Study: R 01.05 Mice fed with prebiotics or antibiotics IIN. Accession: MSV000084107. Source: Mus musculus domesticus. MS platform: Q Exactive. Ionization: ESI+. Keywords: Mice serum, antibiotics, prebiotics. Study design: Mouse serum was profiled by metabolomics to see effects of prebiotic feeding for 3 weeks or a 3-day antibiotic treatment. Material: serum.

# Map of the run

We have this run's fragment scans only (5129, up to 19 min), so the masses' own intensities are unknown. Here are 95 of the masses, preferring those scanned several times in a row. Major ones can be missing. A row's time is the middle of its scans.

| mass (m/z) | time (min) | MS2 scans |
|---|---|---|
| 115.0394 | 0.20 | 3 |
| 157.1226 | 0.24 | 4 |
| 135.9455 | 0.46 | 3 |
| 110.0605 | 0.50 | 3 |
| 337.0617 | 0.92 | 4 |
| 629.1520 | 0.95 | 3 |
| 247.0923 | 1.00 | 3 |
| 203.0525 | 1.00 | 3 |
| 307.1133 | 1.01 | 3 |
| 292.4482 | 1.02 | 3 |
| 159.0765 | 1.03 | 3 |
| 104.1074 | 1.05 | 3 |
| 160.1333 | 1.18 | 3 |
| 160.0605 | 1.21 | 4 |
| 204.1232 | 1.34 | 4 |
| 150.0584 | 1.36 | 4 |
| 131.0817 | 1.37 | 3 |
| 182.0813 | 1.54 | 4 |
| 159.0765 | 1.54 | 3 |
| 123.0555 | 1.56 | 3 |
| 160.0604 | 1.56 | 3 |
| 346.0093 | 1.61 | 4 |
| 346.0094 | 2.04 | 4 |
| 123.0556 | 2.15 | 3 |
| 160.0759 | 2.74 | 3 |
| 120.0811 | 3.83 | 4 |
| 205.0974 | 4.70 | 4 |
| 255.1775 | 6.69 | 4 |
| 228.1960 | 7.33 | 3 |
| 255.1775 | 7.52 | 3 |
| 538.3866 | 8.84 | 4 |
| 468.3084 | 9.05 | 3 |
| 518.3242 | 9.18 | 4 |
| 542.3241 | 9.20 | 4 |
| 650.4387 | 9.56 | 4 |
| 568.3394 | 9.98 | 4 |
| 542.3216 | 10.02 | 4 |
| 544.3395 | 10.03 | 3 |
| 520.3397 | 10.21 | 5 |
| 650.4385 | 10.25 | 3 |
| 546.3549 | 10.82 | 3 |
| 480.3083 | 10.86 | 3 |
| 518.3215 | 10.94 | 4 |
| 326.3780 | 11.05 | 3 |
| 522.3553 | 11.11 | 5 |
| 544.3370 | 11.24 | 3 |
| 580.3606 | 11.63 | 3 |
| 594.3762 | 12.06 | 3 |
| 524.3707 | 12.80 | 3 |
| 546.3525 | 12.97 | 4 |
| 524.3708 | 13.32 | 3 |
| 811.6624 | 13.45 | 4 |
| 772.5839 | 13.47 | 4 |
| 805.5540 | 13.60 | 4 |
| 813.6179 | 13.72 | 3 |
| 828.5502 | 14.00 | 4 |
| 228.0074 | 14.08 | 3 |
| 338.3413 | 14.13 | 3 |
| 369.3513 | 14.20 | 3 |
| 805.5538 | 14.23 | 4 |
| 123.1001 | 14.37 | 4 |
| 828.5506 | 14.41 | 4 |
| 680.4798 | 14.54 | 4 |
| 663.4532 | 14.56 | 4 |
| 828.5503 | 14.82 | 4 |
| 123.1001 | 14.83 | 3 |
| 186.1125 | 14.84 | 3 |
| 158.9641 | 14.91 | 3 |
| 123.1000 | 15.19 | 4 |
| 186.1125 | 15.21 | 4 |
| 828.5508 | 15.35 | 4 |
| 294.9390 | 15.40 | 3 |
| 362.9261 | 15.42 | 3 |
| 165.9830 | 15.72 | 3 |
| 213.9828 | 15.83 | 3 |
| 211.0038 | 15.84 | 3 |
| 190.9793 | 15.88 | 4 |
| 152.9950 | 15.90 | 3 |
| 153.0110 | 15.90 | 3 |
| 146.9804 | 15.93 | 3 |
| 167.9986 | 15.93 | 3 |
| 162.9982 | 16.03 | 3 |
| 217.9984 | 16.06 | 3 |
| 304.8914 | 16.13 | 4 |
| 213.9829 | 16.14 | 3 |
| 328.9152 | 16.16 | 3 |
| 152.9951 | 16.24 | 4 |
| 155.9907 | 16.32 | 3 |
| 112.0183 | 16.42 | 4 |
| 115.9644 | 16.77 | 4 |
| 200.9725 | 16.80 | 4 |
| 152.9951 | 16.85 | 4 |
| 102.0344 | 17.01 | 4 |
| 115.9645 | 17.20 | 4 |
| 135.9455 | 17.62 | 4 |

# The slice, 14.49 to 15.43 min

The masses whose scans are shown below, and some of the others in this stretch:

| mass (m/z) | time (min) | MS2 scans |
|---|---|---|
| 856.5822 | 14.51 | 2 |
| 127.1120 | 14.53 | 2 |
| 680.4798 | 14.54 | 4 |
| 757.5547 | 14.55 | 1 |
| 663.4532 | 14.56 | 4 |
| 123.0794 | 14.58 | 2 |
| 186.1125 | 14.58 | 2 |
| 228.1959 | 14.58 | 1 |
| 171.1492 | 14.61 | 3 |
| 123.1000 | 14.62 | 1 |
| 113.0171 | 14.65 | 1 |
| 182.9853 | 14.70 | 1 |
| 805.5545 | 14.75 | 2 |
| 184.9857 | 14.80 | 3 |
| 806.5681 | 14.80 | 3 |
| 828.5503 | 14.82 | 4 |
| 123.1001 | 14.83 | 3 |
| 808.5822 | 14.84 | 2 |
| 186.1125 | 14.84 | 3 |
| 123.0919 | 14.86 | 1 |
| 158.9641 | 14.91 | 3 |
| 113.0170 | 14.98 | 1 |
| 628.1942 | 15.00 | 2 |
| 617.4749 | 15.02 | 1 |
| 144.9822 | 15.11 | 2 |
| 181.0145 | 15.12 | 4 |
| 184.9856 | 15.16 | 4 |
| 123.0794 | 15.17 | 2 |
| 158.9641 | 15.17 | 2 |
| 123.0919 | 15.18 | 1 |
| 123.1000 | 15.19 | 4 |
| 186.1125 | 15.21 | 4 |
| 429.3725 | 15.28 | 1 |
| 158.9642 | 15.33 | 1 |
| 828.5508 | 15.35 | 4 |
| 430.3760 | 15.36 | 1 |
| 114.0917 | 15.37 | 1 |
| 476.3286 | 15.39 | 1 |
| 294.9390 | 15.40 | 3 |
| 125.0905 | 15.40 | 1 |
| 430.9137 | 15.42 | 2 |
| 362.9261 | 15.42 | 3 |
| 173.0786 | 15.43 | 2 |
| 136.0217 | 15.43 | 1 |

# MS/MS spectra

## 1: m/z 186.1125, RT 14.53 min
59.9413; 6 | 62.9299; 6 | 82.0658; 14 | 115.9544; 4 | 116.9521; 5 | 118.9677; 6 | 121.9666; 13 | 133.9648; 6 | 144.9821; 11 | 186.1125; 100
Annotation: Likely inorganic or metal-containing ion.

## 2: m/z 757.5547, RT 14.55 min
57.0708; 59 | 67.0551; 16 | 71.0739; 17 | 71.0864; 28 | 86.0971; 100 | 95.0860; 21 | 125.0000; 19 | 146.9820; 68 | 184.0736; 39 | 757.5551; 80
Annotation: Probably PC 34:3, C42H78NO8P, as [M+H]+. The selected precursor is its M+1 isotope peak.

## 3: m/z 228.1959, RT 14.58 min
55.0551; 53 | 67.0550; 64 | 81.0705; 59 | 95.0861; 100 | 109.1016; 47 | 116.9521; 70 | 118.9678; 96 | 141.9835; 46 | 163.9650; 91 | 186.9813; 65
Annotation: Best ion formula, uncertain: C13H26NO2+. Much of the strong signal is not assigned to this ion.

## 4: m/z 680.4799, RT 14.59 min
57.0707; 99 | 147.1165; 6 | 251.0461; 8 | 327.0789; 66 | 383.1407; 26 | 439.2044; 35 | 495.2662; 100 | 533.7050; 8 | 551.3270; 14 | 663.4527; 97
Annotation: Likely Tris(2,4-di-tert-butylphenyl)phosphate, CC(C)(C)c1ccc(OP(=O)(Oc2ccc(C(C)(C)C)cc2C(C)(C)C)Oc2ccc(C(C)(C)C)cc2C(C)(C)C)c(C(C)(C)C)c1 (C42H63O4P, [M+NH4]+). Likely class: Organic phosphoric acids and derivatives.
Annotated peaks: 57.0707: C4H9+; 147.1165: C11H15+; 327.0789: C18H16O4P+; 383.1407: C22H24O4P+; 439.2044: C26H32O4P+; 495.2662: C30H40O4P+
Ranked candidates for C42H63O4P [M+NH4]+: Tris(2,4-di-tert-butylphenyl)phosphate, CC(C)(C)c1ccc(OP(=O)(Oc2ccc(C(C)(C)C)cc2C(C)(C)C)Oc2ccc(C(C)(C)C)cc2C(C)(C)C)c(C(C)(C)C)c1 0.73; something else 0.27

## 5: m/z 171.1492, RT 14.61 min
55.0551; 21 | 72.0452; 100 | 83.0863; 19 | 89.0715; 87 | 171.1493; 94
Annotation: Ion C9H19N2O+, likely [M+H]+ of C9H18N2O; structure open.
Annotated peaks: 55.0551: C4H7+; 72.0452: C3H6NO+ loss of C6H13N; 83.0863: C6H11+ loss of C3H8N2O; 89.0715: C3H9N2O+ loss of C6H10; 171.1493: precursor
Ranked candidates for C9H18N2O [M+H]+: 3-Cyclohexyl-1,1-dimethylurea, CN(C)C(=O)NC1CCCCC1 0.28; something else 0.72

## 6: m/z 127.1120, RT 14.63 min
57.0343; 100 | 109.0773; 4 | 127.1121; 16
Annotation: Best ion formula, uncertain: C8H15O+. A better scan would help confirm this.
Annotated peaks: 57.0343: C3H5O+ loss of C5H10; 127.1121: precursor
Ranked candidates for C8H14O [M+H]+: 2-ethyl-2-hexenal, CCCC=C(C=O)CC 0.19; something else 0.81

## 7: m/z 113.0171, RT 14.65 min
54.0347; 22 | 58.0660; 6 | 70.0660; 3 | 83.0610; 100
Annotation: Small ions: 54.0347 C3H4N+.

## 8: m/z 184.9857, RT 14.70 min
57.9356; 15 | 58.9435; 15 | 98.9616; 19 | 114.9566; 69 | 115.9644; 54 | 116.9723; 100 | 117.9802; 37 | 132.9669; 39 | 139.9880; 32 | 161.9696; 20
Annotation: Likely inorganic or metal-containing ion.

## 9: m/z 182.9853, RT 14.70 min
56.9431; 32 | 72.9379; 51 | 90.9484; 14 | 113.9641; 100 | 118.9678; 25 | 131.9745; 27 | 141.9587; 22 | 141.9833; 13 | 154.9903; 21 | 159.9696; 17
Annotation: Likely inorganic or metal-containing ion.

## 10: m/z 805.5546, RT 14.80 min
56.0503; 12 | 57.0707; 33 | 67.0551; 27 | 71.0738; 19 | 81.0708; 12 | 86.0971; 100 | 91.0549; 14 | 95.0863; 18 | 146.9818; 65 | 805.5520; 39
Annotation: Probably PC 36:4, C44H80NO8P, as [M+Na]+. The selected precursor is its M+1 isotope peak.

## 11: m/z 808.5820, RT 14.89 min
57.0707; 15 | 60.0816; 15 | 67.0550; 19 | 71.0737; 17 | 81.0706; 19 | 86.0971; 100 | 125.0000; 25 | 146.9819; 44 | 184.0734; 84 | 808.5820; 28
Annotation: Best ion formula, uncertain: C44H84NNaO8P+. Likely class: Glycerophospholipids.
Annotated peaks: 57.0707: C4H9+; 60.0816: C3H10N+; 67.0550: C5H7+; 81.0706: C6H9+; 86.0971: C5H12N+; 146.9819: C2H5NaO4P+; 808.5820: precursor

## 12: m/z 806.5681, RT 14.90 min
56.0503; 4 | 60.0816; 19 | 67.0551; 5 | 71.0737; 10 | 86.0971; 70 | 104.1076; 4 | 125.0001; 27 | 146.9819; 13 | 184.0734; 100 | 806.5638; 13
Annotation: Probably PC 38:6, C46H80NO8P, as [M+H]+.
Annotated peaks: 60.0816: C3H10N+; 67.0551: C5H7+; 86.0971: C5H12N+; 125.0001: C2H6O4P+; 184.0734: C5H15NO4P+; 806.5638: precursor

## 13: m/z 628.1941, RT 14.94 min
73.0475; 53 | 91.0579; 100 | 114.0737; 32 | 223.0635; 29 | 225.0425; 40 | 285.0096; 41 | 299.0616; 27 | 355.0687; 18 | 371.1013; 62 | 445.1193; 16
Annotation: Likely siloxane background ion.

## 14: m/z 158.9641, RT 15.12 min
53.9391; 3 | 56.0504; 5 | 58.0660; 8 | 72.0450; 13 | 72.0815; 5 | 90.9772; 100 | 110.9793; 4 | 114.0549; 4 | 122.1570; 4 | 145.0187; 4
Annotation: Not annotated.

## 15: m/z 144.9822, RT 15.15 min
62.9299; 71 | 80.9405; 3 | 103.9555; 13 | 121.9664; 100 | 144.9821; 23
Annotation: Likely inorganic or metal-containing ion.

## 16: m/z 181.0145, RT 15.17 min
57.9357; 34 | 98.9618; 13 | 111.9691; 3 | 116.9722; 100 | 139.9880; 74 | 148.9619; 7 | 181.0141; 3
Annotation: Likely inorganic or metal-containing ion.

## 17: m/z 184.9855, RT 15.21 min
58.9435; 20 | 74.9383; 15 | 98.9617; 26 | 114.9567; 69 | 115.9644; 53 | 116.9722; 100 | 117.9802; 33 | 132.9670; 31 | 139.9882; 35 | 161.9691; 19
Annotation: Likely inorganic or metal-containing ion.

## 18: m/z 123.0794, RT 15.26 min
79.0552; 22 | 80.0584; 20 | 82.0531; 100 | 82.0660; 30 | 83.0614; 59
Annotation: Small ions: 83.0614 C4H7N2+, 82.0660 C5H8N+, 79.0552 C6H7+.

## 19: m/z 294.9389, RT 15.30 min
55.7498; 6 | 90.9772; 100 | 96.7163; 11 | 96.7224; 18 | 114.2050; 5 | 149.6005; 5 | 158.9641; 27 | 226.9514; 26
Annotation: Likely salt cluster ion.

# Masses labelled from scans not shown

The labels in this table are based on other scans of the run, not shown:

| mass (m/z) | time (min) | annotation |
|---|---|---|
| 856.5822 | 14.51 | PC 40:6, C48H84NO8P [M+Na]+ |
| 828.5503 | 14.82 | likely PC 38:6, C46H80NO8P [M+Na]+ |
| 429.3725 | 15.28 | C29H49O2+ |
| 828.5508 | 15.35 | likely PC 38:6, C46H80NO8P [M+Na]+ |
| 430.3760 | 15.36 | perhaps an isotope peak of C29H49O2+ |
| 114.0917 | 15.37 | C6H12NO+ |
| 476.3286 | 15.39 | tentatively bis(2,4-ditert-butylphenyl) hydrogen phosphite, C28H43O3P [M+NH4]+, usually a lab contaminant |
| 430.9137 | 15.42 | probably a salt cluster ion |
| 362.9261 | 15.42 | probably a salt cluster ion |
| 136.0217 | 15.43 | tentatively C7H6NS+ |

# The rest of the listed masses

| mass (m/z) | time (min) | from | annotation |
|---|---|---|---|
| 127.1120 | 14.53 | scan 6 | tentatively C8H15O+ |
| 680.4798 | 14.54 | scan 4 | likely Tris(2,4-di-tert-butylphenyl)phosphate, C42H63O4P [M+NH4]+, usually a lab contaminant |
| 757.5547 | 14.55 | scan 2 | perhaps an isotope peak of C42H79NO8P+ |
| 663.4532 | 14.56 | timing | probably [M+H]+ of the molecule that gives 680.4798 (likely Tris(2,4-di-tert-butylphenyl)phosphate), usually a lab contaminant |
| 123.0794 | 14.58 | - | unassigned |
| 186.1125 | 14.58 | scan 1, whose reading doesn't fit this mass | unassigned |
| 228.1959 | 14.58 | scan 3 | tentatively C13H26NO2+ (the spectrum may be mixed) |
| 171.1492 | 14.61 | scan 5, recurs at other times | probably C9H18N2O [M+H]+ (perhaps background, or a peak's tail) |
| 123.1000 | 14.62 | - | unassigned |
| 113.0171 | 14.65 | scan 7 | unassigned |
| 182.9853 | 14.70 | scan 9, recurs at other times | probably an inorganic or metal-containing ion (perhaps background, or a peak's tail) |
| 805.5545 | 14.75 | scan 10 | perhaps an isotope peak of C44H80NNaO8P+ |
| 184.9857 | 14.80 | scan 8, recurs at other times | probably an inorganic or metal-containing ion (perhaps background, or a peak's tail) |
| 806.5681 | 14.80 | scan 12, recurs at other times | likely PC 38:6, C46H80NO8P [M+H]+ (perhaps background, or a peak's tail) |
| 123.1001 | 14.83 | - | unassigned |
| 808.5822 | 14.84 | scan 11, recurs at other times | tentatively C44H84NNaO8P+ (perhaps background, or a peak's tail) |
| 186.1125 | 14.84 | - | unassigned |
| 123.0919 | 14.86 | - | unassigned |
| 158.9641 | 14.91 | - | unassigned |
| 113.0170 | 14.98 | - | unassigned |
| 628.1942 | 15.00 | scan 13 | probably a siloxane background ion |
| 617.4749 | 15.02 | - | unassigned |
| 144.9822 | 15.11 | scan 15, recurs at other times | probably an inorganic or metal-containing ion (perhaps background, or a peak's tail) |
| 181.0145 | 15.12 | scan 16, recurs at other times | probably an inorganic or metal-containing ion (perhaps background, or a peak's tail) |
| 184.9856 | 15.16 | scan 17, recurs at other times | probably an inorganic or metal-containing ion (perhaps background, or a peak's tail) |
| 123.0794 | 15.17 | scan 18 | unassigned |
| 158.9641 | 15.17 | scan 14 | unassigned |
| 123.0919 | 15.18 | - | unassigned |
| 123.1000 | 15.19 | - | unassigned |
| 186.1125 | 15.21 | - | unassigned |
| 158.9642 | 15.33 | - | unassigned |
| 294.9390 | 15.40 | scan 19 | probably a salt cluster ion |
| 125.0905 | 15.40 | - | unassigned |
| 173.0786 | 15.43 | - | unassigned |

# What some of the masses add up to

- At 14.54 min, 2 masses probably come from one molecule, likely Tris(2,4-di-tert-butylphenyl)phosphate (C42H63O4P), usually a lab contaminant: 680.4798 [M+NH4]+ and 663.4532 [M+H]+.